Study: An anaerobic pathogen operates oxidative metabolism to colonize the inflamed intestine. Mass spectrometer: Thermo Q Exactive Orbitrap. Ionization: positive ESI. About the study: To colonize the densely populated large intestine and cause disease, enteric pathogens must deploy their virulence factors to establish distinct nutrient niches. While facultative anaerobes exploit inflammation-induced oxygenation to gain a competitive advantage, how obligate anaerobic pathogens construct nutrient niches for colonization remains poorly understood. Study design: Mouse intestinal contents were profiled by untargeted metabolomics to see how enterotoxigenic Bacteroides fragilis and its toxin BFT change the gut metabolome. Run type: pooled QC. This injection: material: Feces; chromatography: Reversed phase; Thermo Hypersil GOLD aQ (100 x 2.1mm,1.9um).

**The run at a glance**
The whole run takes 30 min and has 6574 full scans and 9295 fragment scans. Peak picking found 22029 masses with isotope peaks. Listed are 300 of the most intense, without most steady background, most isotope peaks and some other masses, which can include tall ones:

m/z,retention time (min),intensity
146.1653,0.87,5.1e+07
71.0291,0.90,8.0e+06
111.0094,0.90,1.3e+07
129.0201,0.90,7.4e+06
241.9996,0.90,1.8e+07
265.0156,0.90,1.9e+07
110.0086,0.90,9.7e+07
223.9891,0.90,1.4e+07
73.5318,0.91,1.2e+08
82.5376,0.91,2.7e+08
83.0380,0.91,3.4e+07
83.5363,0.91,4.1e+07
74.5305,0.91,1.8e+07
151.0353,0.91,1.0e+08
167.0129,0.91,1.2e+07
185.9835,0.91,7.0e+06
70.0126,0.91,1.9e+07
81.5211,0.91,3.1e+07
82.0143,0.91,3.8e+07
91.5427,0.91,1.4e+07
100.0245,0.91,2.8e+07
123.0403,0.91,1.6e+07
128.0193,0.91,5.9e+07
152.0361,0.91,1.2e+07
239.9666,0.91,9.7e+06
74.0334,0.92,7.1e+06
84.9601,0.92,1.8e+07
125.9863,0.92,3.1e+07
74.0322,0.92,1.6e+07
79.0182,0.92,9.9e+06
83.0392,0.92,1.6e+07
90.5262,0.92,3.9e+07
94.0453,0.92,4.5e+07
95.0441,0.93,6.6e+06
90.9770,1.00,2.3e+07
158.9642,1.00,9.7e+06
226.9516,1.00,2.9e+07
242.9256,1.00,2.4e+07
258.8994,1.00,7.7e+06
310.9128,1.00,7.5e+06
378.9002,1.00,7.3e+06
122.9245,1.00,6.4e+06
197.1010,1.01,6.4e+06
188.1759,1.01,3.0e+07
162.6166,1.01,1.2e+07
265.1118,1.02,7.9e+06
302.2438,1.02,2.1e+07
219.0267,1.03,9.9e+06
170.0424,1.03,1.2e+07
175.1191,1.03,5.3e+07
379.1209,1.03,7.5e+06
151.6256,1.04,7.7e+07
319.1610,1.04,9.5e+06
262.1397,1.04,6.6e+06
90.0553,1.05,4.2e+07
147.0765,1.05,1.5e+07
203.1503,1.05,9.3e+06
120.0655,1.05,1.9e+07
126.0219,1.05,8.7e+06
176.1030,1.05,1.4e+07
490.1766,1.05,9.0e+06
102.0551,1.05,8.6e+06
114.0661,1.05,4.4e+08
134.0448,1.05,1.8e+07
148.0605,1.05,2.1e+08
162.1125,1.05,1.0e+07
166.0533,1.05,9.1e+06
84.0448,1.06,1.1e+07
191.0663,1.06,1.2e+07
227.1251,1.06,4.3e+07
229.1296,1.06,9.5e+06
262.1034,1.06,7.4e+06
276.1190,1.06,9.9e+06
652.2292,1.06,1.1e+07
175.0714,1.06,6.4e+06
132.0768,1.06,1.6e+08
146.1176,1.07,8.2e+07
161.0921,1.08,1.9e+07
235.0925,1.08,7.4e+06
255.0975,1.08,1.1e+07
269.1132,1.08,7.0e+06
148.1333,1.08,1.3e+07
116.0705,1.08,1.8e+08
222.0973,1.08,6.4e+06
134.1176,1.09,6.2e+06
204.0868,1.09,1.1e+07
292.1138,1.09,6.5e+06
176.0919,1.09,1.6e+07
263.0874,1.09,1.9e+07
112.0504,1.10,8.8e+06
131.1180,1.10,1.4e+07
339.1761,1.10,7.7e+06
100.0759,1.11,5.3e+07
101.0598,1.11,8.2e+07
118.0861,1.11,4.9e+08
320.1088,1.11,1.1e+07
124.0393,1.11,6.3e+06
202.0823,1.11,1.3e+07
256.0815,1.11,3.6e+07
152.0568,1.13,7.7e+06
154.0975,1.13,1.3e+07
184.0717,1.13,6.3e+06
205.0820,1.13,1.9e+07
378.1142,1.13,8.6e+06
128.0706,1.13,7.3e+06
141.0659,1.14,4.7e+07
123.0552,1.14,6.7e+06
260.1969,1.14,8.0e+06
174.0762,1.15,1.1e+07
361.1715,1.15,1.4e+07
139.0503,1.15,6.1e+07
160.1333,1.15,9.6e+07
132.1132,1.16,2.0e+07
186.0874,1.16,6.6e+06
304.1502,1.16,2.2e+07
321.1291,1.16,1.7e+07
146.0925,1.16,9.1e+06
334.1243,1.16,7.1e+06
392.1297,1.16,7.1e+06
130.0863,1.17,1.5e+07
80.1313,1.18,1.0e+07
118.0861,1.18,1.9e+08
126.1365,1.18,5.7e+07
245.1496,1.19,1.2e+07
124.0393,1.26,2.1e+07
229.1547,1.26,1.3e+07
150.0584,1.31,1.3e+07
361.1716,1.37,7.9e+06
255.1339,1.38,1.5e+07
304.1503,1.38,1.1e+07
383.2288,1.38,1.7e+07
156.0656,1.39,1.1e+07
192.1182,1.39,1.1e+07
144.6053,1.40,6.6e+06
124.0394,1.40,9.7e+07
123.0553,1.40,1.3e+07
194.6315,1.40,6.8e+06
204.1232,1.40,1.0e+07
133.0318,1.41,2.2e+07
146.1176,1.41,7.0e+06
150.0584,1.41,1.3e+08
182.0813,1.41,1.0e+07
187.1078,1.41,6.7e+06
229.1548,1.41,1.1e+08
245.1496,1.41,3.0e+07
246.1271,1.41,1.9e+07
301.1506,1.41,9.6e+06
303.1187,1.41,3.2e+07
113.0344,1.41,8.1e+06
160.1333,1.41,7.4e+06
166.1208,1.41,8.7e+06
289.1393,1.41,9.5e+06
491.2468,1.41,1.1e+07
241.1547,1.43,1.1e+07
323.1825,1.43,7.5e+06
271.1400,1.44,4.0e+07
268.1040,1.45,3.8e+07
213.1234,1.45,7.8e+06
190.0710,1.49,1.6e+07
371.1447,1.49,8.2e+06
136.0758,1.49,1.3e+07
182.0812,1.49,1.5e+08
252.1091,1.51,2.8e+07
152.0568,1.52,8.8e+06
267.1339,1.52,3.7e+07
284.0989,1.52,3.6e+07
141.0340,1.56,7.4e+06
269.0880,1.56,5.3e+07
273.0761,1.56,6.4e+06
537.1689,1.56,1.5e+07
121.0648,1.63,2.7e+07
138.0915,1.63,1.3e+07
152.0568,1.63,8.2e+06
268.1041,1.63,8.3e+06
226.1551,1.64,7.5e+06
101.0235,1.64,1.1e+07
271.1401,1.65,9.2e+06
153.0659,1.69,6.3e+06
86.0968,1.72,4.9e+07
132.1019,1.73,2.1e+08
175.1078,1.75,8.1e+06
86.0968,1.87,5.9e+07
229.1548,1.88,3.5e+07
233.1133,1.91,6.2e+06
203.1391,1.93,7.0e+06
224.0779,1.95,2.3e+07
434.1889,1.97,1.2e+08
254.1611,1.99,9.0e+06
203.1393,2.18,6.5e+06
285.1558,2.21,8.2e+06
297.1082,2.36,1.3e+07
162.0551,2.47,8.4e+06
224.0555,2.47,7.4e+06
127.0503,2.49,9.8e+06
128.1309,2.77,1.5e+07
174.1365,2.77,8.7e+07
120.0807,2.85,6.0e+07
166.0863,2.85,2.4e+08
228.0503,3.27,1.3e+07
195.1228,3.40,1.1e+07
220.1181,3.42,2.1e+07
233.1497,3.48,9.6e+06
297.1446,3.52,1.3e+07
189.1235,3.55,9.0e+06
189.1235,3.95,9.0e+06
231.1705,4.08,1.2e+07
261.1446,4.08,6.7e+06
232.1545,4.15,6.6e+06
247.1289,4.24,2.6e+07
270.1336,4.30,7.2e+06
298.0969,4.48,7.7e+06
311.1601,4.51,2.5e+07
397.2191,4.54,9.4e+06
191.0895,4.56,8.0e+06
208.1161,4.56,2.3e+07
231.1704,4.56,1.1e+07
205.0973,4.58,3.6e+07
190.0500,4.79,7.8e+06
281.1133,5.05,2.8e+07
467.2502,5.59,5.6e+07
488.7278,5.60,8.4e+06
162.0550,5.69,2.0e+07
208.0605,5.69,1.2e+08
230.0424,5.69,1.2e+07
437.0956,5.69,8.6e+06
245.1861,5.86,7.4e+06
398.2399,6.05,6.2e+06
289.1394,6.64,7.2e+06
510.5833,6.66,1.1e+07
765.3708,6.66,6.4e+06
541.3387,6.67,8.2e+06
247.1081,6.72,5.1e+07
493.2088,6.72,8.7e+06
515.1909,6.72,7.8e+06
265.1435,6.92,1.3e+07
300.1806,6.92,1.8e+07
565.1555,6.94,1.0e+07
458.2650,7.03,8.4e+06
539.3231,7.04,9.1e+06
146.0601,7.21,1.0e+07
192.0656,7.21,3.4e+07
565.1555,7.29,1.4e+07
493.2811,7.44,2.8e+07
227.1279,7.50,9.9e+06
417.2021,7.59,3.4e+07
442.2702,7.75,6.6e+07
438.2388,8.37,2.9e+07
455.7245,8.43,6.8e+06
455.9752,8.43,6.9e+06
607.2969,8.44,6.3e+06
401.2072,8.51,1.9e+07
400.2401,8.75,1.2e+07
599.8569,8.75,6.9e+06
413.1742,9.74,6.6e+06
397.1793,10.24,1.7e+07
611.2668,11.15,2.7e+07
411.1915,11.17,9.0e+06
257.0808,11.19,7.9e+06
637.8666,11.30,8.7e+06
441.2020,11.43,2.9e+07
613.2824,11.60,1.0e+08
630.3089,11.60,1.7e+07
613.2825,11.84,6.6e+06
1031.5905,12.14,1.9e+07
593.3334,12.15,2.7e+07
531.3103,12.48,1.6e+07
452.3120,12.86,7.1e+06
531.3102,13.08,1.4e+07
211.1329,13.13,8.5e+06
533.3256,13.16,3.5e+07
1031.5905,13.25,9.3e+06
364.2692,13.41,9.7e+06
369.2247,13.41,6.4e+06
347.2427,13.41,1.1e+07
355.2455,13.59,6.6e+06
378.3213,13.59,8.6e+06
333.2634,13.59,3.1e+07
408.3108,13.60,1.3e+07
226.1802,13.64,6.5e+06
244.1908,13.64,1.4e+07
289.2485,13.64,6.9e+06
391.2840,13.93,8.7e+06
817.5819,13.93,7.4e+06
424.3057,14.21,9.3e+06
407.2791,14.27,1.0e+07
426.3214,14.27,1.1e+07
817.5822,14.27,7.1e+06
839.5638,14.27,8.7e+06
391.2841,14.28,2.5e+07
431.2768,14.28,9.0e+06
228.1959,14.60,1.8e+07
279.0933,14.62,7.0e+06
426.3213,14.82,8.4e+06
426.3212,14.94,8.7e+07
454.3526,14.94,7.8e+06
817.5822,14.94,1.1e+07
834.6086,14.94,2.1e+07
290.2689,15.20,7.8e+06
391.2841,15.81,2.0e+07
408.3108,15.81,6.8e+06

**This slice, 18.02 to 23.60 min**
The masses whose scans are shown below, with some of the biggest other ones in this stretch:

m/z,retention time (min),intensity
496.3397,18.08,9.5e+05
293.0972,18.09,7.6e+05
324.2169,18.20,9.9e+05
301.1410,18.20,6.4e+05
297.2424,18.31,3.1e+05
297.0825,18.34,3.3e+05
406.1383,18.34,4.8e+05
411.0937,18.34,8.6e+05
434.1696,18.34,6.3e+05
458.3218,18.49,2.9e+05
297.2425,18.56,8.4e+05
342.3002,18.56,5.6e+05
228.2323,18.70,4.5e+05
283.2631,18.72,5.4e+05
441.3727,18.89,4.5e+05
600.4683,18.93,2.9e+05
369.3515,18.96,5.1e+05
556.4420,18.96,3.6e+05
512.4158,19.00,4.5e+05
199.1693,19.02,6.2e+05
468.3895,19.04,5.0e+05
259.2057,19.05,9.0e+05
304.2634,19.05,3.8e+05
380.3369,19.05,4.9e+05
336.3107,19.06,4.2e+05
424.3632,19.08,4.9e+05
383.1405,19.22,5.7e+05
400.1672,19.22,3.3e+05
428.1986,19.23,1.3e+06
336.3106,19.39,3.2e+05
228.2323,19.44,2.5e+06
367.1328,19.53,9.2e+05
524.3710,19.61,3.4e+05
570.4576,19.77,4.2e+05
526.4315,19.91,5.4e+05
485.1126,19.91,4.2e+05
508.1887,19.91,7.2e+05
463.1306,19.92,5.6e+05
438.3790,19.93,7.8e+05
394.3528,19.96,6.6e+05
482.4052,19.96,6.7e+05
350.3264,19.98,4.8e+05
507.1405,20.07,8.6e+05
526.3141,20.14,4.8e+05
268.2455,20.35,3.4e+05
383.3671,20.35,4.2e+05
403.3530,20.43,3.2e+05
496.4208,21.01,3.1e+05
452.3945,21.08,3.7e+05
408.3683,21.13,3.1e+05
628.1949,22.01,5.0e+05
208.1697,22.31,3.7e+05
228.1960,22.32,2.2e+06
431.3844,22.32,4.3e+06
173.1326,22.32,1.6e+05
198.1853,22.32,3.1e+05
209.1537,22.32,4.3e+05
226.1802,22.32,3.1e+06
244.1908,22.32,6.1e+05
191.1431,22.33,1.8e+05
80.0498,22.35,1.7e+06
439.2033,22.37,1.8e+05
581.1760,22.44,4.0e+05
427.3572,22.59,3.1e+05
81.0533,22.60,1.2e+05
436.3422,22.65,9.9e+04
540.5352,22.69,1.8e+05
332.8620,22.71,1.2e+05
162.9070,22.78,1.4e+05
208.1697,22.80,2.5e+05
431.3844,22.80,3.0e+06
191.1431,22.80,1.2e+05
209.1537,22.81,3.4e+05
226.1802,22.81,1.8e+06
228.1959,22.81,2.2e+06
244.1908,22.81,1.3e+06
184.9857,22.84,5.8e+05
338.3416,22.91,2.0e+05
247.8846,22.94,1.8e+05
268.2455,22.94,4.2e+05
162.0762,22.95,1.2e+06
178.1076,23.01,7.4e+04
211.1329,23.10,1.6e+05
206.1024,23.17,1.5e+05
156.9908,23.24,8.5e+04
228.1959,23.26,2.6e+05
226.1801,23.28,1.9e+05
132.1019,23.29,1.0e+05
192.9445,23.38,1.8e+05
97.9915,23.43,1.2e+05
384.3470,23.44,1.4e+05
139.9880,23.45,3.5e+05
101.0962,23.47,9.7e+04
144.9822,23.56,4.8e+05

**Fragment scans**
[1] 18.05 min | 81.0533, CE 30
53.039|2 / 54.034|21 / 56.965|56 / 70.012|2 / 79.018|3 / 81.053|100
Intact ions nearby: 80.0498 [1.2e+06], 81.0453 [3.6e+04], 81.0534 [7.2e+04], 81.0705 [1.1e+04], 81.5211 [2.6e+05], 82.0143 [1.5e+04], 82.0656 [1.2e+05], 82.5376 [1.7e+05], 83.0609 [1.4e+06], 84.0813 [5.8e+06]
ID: No formula scored well. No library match. The spectrum may be mixed.

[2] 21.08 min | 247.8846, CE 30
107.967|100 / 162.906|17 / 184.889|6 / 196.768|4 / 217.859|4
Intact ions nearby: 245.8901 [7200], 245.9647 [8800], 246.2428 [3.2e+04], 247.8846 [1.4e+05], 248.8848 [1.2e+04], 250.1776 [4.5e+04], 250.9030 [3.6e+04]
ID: Likely inorganic or metal-containing ion. A better scan would help confirm this.

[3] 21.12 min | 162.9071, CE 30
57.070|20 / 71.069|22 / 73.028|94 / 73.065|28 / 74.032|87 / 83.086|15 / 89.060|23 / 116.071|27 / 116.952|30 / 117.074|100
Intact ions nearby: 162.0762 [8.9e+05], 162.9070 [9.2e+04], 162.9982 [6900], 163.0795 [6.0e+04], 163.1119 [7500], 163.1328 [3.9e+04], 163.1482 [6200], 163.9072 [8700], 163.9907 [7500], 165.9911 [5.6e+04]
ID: No formula scored well. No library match. The spectrum may be mixed.

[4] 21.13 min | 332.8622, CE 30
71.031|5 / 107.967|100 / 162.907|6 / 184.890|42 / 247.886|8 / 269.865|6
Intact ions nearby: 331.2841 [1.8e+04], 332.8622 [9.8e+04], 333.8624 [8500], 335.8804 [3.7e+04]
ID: Likely inorganic or metal-containing ion.

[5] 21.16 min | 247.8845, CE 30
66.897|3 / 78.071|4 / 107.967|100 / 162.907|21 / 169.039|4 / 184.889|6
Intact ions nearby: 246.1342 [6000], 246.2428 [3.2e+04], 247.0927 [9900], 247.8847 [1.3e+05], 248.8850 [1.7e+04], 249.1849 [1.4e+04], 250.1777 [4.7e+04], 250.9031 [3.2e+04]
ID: Likely inorganic or metal-containing ion. A better scan would help confirm this.

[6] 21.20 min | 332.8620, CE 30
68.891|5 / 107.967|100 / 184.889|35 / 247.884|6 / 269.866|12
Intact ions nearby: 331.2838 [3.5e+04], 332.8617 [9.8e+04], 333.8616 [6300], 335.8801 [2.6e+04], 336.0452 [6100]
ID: Likely inorganic or metal-containing ion.

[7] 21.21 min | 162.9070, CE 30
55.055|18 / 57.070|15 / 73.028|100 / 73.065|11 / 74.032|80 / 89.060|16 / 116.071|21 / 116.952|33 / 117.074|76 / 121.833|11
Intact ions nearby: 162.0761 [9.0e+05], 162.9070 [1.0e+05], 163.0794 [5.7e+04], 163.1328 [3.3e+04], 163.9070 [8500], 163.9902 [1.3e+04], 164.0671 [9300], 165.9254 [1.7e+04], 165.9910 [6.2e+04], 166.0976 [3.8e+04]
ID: No formula scored well. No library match.

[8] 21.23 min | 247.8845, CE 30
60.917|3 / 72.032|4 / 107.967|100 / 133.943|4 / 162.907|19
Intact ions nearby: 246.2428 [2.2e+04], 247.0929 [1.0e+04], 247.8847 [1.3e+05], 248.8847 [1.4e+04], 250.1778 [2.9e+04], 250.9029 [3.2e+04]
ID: Likely inorganic or metal-containing ion.

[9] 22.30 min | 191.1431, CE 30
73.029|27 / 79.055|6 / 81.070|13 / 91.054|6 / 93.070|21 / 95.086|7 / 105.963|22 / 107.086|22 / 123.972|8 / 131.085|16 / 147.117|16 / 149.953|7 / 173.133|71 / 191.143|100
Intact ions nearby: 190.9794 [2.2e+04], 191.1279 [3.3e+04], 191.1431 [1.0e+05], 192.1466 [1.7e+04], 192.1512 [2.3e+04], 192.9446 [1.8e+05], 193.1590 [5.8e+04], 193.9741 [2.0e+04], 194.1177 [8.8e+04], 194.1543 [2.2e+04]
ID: Composition C13H19O+; not identified further.
Assigned peaks: 79.055 C6H7+ (C7H12O lost); 81.070 C6H9+ (C7H10O lost); 91.054 C7H7+ (C6H12O lost); 93.070 C7H9+ (C6H10O lost); 95.086 C7H11+ (C6H8O lost); 107.086 C8H11+ (C5H8O lost); 131.085 C10H11+ (C3H8O lost); 147.117 C11H15+ (C2H4O lost); 173.133 C13H17+ (H2O lost); 191.143 C13H19O+ (precursor)

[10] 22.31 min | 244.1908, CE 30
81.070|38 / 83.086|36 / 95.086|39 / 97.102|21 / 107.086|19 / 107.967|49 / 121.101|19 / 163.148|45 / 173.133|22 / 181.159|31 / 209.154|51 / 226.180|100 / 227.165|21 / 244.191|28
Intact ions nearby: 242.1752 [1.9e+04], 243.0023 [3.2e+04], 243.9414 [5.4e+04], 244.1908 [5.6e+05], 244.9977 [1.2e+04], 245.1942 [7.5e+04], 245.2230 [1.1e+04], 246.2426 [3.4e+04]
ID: Composition C13H26NO3+; not identified further.
Assigned peaks: 81.070 C6H9+ (C7H17NO3 lost); 83.086 C6H11+ (C7H15NO3 lost); 95.086 C7H11+ (C6H15NO3 lost); 97.102 C7H13+ (C6H13NO3 lost); 107.086 C8H11+; 121.101 C9H13+; 163.148 C12H19+; 173.133 C13H17+; 181.159 C12H21O+ (CH5NO2 lost); 209.154 C13H21O2+ (H2O + NH3 lost); 226.180 C13H24NO2+ (H2O lost); 227.165 C13H23O3+ (NH3 lost); 244.191 C13H26NO3+ (precursor)
Possible structures for C13H25NO3 [M+H]+ (probability): 13-amino-13-oxotridecanoic acid, NC(=O)CCCCCCCCCCCC(=O)O (in silico): 0.13; none of these: 0.87

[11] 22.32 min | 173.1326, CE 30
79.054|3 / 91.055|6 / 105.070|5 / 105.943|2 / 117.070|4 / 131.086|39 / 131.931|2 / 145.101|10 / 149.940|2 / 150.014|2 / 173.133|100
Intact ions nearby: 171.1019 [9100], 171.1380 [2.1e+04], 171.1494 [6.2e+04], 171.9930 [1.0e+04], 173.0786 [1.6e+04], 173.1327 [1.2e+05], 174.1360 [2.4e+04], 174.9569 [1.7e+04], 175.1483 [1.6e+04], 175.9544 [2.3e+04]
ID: Comes out with scan 9, and together they fit one molecule, C13H18O, as [M+H]+ there and [M+H-H2O]+ here. That would make the ion C13H17+.
Assigned peaks: 79.054 C6H7+ (C7H10 lost); 91.055 C7H7+ (C6H10 lost); 105.070 C8H9+ (C5H8 lost); 117.070 C9H9+ (C4H8 lost); 131.086 C10H11+ (C3H6 lost); 145.101 C11H13+ (C2H4 lost); 173.133 C13H17+ (precursor)

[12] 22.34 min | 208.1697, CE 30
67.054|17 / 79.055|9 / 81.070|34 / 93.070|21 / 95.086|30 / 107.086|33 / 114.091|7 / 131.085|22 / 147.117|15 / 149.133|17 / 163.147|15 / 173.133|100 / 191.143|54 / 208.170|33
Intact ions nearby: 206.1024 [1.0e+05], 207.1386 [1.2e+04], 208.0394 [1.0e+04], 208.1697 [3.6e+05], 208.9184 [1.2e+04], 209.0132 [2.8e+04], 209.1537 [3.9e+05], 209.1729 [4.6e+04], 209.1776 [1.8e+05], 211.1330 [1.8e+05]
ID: Elutes with scan 9, and together they fit one molecule, C13H18O, as [M+H]+ there and [M+NH4]+ here. So this ion is probably C13H22NO+.
Assigned peaks: 67.054 C5H7+ (C8H15NO lost); 79.055 C6H7+ (C7H15NO lost); 81.070 C6H9+ (C7H13NO lost); 93.070 C7H9+ (C6H13NO lost); 95.086 C7H11+ (C6H11NO lost); 107.086 C8H11+ (C5H11NO lost); 114.091 C6H12NO+ (C7H10 lost); 131.085 C10H11+; 147.117 C11H15+ (C2H7NO lost); 149.133 C11H17+ (C2H5NO lost); 163.147 C12H19+ (CH3NO lost); 173.133 C13H17+ (H2O + NH3 lost); 191.143 C13H19O+ (NH3 lost); 208.170 C13H22NO+ (precursor)

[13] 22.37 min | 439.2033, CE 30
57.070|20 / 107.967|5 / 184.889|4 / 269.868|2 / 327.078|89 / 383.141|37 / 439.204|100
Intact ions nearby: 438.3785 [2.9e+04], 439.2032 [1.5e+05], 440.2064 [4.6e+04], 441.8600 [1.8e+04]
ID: Ion C26H32O4P+, likely [M+H]+ of C26H31O4P; structure open.
Assigned peaks: 57.070 C4H9+; 327.078 C18H16O4P+ (C8H16 lost); 383.141 C22H24O4P+ (C4H8 lost); 439.204 C26H32O4P+ (precursor)
Possible structures for C26H31O4P [M+H]+ (probability): bis(4-tert-butylphenyl) phenyl phosphate, CC(C)(C)c1ccc(OP(=O)(Oc2ccccc2)Oc2ccc(C(C)(C)C)cc2)cc1: 0.16; bis(2-tert-butylphenyl) phenyl phosphate, CC(C)(C)c1ccccc1OP(=O)(Oc1ccccc1)Oc1ccccc1C(C)(C)C: 0.15; (2,4-ditert-butylphenyl) diphenyl phosphate, CC(C)(C)c1ccc(OP(=O)(Oc2ccccc2)Oc2ccccc2)c(C(C)(C)C)c1: 0.05; bis(3-tert-butylphenyl) phenyl phosphate, CC(C)(C)c1cccc(OP(=O)(Oc2ccccc2)Oc2cccc(C(C)(C)C)c2)c1: 0.03; none of these: 0.61

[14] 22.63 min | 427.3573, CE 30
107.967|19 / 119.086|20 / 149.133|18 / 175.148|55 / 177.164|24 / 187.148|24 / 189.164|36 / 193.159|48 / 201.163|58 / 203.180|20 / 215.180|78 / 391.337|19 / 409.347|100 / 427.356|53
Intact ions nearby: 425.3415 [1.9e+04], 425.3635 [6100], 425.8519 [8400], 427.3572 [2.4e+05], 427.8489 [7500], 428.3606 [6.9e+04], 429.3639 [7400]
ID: Composition C29H47O2+; not identified further.
Assigned peaks: 119.086 C9H11+; 149.133 C11H17+; 175.148 C13H19+; 177.164 C13H21+; 187.148 C14H19+; 189.164 C14H21+; 193.159 C13H21O+; 201.163 C15H21+; 203.180 C15H23+; 215.180 C16H23+; 391.337 C29H43+ (2 H2O lost); 409.347 C29H45O+ (H2O lost); 427.356 C29H47O2+ (precursor)

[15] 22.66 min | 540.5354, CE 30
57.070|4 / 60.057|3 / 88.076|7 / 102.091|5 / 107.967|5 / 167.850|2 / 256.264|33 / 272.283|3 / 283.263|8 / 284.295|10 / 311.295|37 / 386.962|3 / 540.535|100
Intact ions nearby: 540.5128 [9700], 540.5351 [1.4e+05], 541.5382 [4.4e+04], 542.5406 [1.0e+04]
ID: Composition C34H70NO3+; not identified further.
Assigned peaks: 57.070 C4H9+; 88.076 C4H10NO+; 102.091 C5H12NO+; 256.264 C16H34NO+; 283.263 C18H35O2+; 284.295 C18H38NO+; 311.295 C20H39O2+; 540.535 C34H70NO3+ (precursor)

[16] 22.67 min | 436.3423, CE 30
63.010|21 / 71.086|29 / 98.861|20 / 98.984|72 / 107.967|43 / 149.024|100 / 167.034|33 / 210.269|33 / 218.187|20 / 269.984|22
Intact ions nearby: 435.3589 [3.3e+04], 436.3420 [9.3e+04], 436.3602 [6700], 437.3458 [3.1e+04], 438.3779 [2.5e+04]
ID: Composition C26H46NO4+; not identified further. Class: Benzene and substituted derivatives.
Assigned peaks: 71.086 C5H11+; 149.024 C8H5O3+; 167.034 C8H7O4+

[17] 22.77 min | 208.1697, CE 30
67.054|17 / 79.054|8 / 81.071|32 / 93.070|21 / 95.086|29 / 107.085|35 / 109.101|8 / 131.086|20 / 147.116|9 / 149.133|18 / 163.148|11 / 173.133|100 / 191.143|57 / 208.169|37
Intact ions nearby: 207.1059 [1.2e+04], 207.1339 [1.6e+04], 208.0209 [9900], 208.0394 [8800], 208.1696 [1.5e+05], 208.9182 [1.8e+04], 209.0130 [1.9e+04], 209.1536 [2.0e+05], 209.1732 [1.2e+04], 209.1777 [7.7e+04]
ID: Composition C13H22NO+; not identified further.
Assigned peaks: 67.054 C5H7+ (C8H15NO lost); 79.054 C6H7+ (C7H15NO lost); 81.071 C6H9+ (C7H13NO lost); 93.070 C7H9+ (C6H13NO lost); 95.086 C7H11+ (C6H11NO lost); 107.085 C8H11+ (C5H11NO lost); 109.101 C8H13+ (C5H9NO lost); 131.086 C10H11+; 147.116 C11H15+ (C2H7NO lost); 149.133 C11H17+ (C2H5NO lost); 163.148 C12H19+ (CH3NO lost); 173.133 C13H17+ (H2O + NH3 lost); 191.143 C13H19O+ (NH3 lost); 208.169 C13H22NO+ (precursor)

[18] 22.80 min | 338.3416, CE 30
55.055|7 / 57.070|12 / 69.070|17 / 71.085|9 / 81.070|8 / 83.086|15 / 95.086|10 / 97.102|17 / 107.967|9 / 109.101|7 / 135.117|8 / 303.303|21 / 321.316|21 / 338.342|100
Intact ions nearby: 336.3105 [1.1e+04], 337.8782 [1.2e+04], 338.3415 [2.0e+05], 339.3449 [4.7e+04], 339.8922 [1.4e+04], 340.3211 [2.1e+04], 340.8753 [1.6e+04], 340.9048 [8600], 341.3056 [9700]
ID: [M+H]+ of FA 22:1 amide, C22H43NO.
Assigned peaks: 55.055 C4H7+; 57.070 C4H9+; 69.070 C5H9+; 71.085 C5H11+; 81.070 C6H9+; 83.086 C6H11+; 95.086 C7H11+; 97.102 C7H13+; 109.101 C8H13+; 135.117 C10H15+; 321.316 C22H41O+ (NH3 lost); 338.342 C22H44NO+ (precursor)

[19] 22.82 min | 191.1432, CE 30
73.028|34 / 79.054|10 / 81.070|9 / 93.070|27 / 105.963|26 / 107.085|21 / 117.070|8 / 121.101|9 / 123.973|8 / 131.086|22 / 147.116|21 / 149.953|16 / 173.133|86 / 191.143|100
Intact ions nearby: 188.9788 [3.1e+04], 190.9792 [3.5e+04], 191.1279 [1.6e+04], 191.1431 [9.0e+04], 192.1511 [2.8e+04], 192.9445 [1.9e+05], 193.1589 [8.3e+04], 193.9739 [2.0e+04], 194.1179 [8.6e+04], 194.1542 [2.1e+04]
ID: Appears at about the same time as scan 17, whose fragments include this mass, so it may be a piece broken off in the ion source. Going by this scan only: Composition C13H19O+; not identified further.
Assigned peaks: 79.054 C6H7+ (C7H12O lost); 81.070 C6H9+ (C7H10O lost); 93.070 C7H9+ (C6H10O lost); 107.085 C8H11+ (C5H8O lost); 117.070 C9H9+ (C4H10O lost); 121.101 C9H13+ (C4H6O lost); 131.086 C10H11+ (C3H8O lost); 147.116 C11H15+ (C2H4O lost); 173.133 C13H17+ (H2O lost); 191.143 C13H19O+ (precursor)

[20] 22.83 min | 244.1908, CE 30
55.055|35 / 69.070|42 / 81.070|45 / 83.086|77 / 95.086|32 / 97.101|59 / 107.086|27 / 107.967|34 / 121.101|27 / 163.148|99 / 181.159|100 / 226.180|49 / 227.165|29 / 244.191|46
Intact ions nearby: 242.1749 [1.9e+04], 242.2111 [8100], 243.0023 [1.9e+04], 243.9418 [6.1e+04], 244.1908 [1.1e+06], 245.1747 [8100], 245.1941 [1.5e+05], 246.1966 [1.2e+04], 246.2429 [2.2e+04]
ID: Level 3: related to the [M+H]+ ion of Brassylic acid, O=C(O)CCCCCCCCCCCC(=O)O, with +HN -O (-0.9840 Da). So [M+H]+ of C13H25NO3. Most simply O replaced by NH (such as acid to amide), position undetermined. Treat the relationship as a lead only.
Assigned peaks: 55.055 C4H7+ (C9H19NO3 lost); 69.070 C5H9+ (C8H17NO3 lost); 81.070 C6H9+ (C7H17NO3 lost); 83.086 C6H11+ (C7H15NO3 lost); 95.086 C7H11+ (C6H15NO3 lost); 97.101 C7H13+ (C6H13NO3 lost); 107.086 C8H11+; 121.101 C9H13+; 163.148 C12H19+; 181.159 C12H21O+ (CH5NO2 lost); 226.180 C13H24NO2+ (H2O lost); 227.165 C13H23O3+ (NH3 lost); 244.191 C13H26NO3+ (precursor)

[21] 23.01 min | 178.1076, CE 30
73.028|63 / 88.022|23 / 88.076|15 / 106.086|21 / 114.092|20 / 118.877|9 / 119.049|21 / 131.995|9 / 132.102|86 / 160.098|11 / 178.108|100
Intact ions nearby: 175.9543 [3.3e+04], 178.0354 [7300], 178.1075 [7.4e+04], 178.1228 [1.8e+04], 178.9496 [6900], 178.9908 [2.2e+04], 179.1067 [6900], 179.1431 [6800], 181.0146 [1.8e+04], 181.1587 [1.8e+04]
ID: Composition C7H16NO4+; not identified further. Class: Carboxylic acids and derivatives.
Assigned peaks: 73.028 C3H5O2+ (C4H11NO2 lost); 88.076 C4H10NO+ (C3H6O3 lost); 106.086 C4H12NO2+ (C3H4O2 lost); 114.092 C6H12NO+ (CH2O2 + H2O lost); 132.102 C6H14NO2+ (CH2O2 lost); 178.108 C7H16NO4+ (precursor)
Possible structures for C7H15NO4 [M+H]+ (probability): 2-[bis(2-hydroxyethyl)amino]ethyl formate, O=COCCN(CCO)CCO: 0.31; none of these: 0.69

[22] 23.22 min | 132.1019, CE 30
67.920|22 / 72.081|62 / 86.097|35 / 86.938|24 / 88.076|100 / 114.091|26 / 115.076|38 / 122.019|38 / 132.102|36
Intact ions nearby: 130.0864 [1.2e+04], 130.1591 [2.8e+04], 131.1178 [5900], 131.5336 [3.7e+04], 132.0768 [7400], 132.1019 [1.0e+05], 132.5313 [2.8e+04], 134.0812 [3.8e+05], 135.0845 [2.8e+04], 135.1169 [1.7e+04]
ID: Composition C6H14NO2+; not identified further.
Assigned peaks: 72.081 C4H10N+ (C2H4O2 lost); 86.097 C5H12N+ (CH2O2 lost); 88.076 C4H10NO+ (C2H4O lost); 114.091 C6H12NO+ (H2O lost); 115.076 C6H11O2+ (NH3 lost); 132.102 C6H14NO2+ (precursor)

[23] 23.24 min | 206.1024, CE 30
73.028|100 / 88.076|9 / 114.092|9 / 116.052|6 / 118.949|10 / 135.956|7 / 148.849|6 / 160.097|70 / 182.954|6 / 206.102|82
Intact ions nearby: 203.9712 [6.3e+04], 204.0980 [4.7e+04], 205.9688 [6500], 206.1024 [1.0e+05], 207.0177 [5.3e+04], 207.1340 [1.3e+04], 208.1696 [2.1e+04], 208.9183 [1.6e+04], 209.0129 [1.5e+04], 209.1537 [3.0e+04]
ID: Ion C8H16NO5+, likely [M+H]+ of C8H15NO5; structure open. Class: Carboxylic acids and derivatives.
Assigned peaks: 73.028 C3H5O2+ (C5H11NO3 lost); 88.076 C4H10NO+ (C4H6O4 lost); 114.092 C6H12NO+ (C2H4O4 lost); 160.097 C7H14NO3+ (CH2O2 lost); 206.102 C8H16NO5+ (precursor)
Possible structures for C8H15NO5 [M+H]+ (probability): O=COCCN(CCO)CCOC=O (in silico): 0.12; none of these: 0.88

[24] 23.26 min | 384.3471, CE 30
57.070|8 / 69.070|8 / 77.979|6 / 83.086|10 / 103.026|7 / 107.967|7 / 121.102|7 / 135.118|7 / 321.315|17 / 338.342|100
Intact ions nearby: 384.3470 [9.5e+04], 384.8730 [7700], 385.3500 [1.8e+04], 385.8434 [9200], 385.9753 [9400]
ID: Ion C23H46NO3+, likely [M+H]+ of C23H45NO3; structure open. Class: Fatty Acyls.
Assigned peaks: 57.070 C4H9+; 69.070 C5H9+; 83.086 C6H11+; 121.102 C9H13+; 321.315 C22H41O+ (CH5NO2 lost); 338.342 C22H44NO+ (CH2O2 lost)

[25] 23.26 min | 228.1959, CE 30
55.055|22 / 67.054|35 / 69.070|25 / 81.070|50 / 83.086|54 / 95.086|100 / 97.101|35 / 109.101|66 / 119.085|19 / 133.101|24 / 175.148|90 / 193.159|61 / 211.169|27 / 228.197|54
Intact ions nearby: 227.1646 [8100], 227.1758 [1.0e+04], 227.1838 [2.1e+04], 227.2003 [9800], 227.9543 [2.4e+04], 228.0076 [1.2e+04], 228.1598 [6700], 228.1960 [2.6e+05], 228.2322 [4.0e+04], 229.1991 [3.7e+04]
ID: Composition C13H26NO2+; not identified further. Class: Fatty Acyls.
Assigned peaks: 55.055 C4H7+ (C9H19NO2 lost); 67.054 C5H7+ (C8H19NO2 lost); 69.070 C5H9+ (C8H17NO2 lost); 81.070 C6H9+ (C7H17NO2 lost); 83.086 C6H11+ (C7H15NO2 lost); 95.086 C7H11+ (C6H15NO2 lost); 97.101 C7H13+ (C6H13NO2 lost); 109.101 C8H13+ (C5H13NO2 lost); 119.085 C9H11+; 133.101 C10H13+; 175.148 C13H19+ (2 H2O + NH3 lost); 193.159 C13H21O+ (H2O + NH3 lost); 211.169 C13H23O2+ (NH3 lost); 228.197 C13H26NO2+ (precursor)

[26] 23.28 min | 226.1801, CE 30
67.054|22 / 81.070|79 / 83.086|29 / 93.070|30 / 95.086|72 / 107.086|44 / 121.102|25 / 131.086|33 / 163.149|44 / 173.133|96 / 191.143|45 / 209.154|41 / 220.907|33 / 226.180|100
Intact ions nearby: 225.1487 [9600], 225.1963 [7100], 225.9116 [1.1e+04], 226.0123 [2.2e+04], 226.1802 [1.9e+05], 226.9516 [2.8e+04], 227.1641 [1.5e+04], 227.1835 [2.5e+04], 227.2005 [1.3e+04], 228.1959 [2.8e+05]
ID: Composition C13H24NO2+; not identified further.
Assigned peaks: 67.054 C5H7+ (C8H17NO2 lost); 81.070 C6H9+ (C7H15NO2 lost); 83.086 C6H11+ (C7H13NO2 lost); 93.070 C7H9+ (C6H15NO2 lost); 95.086 C7H11+ (C6H13NO2 lost); 107.086 C8H11+ (C5H13NO2 lost); 121.102 C9H13+ (C4H11NO2 lost); 131.086 C10H11+; 163.149 C12H19+ (CH5NO2 lost); 173.133 C13H17+ (2 H2O + NH3 lost); 191.143 C13H19O+ (H2O + NH3 lost); 209.154 C13H21O2+ (NH3 lost); 226.180 C13H24NO2+ (precursor)

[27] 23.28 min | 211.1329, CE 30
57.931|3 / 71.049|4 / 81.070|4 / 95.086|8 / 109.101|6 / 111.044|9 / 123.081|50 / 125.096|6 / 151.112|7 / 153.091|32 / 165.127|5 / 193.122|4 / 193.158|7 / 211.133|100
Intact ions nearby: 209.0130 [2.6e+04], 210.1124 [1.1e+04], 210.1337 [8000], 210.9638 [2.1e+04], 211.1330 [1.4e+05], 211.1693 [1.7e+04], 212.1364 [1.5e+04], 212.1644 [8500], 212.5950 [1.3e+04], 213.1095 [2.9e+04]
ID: Composition C12H19O3+; not identified further.
Assigned peaks: 71.049 C4H7O+ (C8H12O2 lost); 81.070 C6H9+ (C6H10O3 lost); 95.086 C7H11+ (C5H8O3 lost); 109.101 C8H13+ (C4H6O3 lost); 111.044 C6H7O2+ (C6H12O lost); 123.081 C8H11O+ (C4H8O2 lost); 125.096 C8H13O+ (C4H6O2 lost); 151.112 C10H15O+ (C2H4O2 lost); 153.091 C9H13O2+ (C3H6O lost); 165.127 C11H17O+ (CH2O2 lost); 193.122 C12H17O2+ (H2O lost); 211.133 C12H19O3+ (precursor)

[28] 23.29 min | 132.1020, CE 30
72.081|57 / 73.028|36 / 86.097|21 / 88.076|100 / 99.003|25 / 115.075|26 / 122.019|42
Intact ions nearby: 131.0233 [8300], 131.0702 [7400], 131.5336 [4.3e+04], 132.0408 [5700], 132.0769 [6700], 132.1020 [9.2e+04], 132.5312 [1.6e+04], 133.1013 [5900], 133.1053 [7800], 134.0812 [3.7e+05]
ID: Composition C6H14NO2+; not identified further.
Assigned peaks: 72.081 C4H10N+ (C2H4O2 lost); 73.028 C3H5O2+ (C3H9N lost); 86.097 C5H12N+ (CH2O2 lost); 88.076 C4H10NO+ (C2H4O lost); 115.075 C6H11O2+ (NH3 lost)

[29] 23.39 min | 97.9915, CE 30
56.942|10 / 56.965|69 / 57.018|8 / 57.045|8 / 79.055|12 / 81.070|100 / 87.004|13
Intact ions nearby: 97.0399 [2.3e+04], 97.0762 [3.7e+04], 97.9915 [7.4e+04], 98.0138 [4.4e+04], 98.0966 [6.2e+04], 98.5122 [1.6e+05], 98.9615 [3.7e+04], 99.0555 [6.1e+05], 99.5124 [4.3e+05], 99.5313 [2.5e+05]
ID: No formula scored well. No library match. The spectrum may be mixed.

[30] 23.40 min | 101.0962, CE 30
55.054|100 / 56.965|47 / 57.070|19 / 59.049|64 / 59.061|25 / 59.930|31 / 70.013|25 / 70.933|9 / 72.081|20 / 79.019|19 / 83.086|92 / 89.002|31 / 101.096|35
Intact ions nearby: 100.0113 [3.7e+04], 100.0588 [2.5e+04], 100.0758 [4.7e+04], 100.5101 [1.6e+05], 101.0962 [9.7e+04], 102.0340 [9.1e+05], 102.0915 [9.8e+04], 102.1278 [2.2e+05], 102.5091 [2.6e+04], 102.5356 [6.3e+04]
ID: Ion C6H13O+, likely [M+H]+ of C6H12O; structure open. The spectrum may be mixed.
Assigned peaks: 55.054 C4H7+ (C2H6O lost); 57.070 C4H9+ (C2H4O lost); 59.049 C3H7O+ (C3H6 lost); 83.086 C6H11+ (H2O lost); 101.096 C6H13O+ (precursor)
Possible structures for C6H12O [M+H]+ (probability): Methyl isobutyl ketone, CC(=O)CC(C)C: 0.34; 3-Hexen-1-ol, CCC=CCCO: 0.03; Ethyl isopropyl ketone, CCC(=O)C(C)C: 0.03; none of these: 0.60

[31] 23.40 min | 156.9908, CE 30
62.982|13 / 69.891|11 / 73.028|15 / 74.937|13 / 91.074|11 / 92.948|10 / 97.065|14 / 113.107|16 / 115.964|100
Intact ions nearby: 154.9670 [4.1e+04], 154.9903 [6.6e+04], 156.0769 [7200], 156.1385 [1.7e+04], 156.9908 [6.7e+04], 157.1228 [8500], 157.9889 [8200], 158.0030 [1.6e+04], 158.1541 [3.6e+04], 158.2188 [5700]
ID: Likely inorganic or metal-containing ion.

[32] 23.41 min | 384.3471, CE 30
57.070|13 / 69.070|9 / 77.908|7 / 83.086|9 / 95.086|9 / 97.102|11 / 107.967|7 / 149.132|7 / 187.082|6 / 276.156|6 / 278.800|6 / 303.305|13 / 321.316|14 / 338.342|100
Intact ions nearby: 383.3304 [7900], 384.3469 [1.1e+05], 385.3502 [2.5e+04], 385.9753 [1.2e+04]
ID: Ion C23H46NO3+, likely [M+H]+ of C23H45NO3; structure open. Class: Fatty Acyls.
Assigned peaks: 57.070 C4H9+; 69.070 C5H9+; 83.086 C6H11+; 95.086 C7H11+; 97.102 C7H13+; 149.132 C11H17+; 303.305 C22H39+; 321.316 C22H41O+ (CH5NO2 lost); 338.342 C22H44NO+ (CH2O2 lost)

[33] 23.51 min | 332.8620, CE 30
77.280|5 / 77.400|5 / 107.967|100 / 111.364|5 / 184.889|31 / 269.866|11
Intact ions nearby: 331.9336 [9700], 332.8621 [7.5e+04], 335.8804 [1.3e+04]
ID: Likely inorganic or metal-containing ion.

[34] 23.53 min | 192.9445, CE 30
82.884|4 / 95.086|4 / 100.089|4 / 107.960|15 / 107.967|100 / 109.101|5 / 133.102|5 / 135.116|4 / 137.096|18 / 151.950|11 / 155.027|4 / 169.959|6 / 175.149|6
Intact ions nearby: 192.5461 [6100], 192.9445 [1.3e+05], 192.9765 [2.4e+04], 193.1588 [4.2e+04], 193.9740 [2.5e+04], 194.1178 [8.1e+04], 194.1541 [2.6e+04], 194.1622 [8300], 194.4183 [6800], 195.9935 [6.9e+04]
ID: No formula scored well. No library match.

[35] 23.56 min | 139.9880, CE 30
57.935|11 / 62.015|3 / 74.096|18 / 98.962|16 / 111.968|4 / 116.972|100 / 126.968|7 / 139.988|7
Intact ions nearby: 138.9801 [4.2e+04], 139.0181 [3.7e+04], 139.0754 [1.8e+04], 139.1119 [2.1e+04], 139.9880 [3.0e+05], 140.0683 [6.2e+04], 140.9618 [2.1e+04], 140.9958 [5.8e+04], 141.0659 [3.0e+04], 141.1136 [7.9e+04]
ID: Likely inorganic or metal-containing ion. A better scan would help confirm this.

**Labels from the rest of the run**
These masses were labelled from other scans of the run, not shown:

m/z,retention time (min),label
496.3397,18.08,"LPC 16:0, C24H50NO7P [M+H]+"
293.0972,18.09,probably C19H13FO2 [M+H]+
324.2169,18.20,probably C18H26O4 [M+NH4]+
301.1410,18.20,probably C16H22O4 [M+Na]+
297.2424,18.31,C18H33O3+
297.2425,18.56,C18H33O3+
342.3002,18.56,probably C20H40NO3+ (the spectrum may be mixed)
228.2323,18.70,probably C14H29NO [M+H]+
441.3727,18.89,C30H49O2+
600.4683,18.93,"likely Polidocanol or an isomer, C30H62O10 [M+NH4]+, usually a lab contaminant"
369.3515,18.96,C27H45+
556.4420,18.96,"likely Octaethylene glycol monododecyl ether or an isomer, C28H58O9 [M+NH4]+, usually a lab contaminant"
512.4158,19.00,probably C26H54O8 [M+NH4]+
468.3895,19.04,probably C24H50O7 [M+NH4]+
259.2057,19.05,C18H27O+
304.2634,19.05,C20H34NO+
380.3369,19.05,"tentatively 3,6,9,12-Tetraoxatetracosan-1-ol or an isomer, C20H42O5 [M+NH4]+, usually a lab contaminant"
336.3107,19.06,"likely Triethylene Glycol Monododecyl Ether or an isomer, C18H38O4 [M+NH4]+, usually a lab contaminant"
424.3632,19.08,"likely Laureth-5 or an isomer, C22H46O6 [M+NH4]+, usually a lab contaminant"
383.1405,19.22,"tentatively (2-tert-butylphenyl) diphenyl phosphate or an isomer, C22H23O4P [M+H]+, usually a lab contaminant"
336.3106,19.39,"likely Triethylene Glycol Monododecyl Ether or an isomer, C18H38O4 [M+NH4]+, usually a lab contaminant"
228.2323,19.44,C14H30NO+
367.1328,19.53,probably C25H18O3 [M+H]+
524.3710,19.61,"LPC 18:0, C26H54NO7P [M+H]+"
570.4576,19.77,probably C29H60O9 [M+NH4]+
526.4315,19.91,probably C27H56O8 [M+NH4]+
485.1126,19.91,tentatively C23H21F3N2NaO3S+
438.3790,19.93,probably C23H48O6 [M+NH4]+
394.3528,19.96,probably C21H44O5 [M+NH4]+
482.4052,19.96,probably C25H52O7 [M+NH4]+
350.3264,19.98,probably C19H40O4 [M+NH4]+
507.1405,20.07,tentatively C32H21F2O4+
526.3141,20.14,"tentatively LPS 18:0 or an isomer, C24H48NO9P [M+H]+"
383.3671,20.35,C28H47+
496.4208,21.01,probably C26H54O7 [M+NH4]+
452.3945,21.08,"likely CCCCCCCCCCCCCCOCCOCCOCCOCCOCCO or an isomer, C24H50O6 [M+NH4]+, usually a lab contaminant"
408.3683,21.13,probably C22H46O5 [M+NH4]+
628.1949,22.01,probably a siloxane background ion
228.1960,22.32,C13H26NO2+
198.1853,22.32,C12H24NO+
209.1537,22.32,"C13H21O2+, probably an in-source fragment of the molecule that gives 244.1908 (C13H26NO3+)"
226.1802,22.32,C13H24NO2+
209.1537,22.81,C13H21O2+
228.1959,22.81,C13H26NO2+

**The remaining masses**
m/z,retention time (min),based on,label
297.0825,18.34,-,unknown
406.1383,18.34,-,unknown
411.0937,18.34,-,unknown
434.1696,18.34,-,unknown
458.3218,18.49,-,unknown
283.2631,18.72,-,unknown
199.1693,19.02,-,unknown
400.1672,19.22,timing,"probably [M+NH4]+ of the molecule that gives 383.1405 (tentatively (2-tert-butylphenyl) diphenyl phosphate or an isomer), usually a lab contaminant"
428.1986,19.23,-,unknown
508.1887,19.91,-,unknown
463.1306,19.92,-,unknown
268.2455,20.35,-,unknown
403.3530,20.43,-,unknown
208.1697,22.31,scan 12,C13H22NO+
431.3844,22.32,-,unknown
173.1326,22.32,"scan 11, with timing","C13H17+, probably an in-source fragment of the molecule that gives 244.1908 (C13H26NO3+)"
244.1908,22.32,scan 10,C13H26NO3+
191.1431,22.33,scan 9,C13H19O+
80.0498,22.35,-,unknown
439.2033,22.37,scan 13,probably C26H31O4P [M+H]+
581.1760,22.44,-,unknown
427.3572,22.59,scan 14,C29H47O2+
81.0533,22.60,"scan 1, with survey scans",probably an isotope peak of 80.0498
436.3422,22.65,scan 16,C26H46NO4+
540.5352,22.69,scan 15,C34H70NO3+
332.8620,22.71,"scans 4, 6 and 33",probably an inorganic or metal-containing ion
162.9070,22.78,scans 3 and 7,unknown
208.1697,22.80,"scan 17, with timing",probably [M+H-2H2O]+ of the molecule that gives 244.1908 (C13H25NO3)
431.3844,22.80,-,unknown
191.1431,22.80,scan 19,C13H19O+
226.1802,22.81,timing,probably [M+H-H2O]+ of the molecule that gives 244.1908 (C13H25NO3)
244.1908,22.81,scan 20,probably C13H25NO3 [M+H]+
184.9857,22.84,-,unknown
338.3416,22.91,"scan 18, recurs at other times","FA 22:1 amide, C22H43NO [M+H]+, usually a lab contaminant (perhaps background, or a peak's tail)"
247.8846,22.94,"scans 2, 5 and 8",probably an inorganic or metal-containing ion
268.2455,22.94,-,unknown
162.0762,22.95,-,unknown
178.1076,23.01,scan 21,C7H16NO4+
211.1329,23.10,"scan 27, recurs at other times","C12H19O3+ (perhaps background, or a peak's tail)"
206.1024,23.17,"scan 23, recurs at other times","probably C8H15NO5 [M+H]+ (perhaps background, or a peak's tail)"
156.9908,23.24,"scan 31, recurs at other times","probably an inorganic or metal-containing ion (perhaps background, or a peak's tail)"
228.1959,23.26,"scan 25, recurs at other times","C13H26NO2+ (perhaps background, or a peak's tail)"
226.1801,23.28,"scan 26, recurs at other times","C13H24NO2+ (perhaps background, or a peak's tail)"
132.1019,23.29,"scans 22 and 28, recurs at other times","C6H14NO2+ (perhaps background, or a peak's tail)"
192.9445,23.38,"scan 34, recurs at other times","unknown (perhaps background, or a peak's tail)"
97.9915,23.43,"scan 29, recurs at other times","unknown (perhaps background, or a peak's tail)"
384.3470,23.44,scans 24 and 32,probably C23H45NO3 [M+H]+
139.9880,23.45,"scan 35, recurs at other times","probably an inorganic or metal-containing ion (perhaps background, or a peak's tail)"
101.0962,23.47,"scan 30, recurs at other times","probably C6H12O [M+H]+ (the spectrum may be mixed) (perhaps background, or a peak's tail)"
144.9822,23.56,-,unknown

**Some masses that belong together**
- At 19.22 min, 2 masses probably come from one molecule, tentatively (2-tert-butylphenyl) diphenyl phosphate or an isomer (C22H23O4P), usually a lab contaminant: 383.1405 [M+H]+ and 400.1672 [M+NH4]+.
- At 22.81 min, 3 masses probably come from one molecule, C13H25NO3: 244.1908 [M+H]+, 226.1802 [M+H-H2O]+ and 208.1697 [M+H-2H2O]+.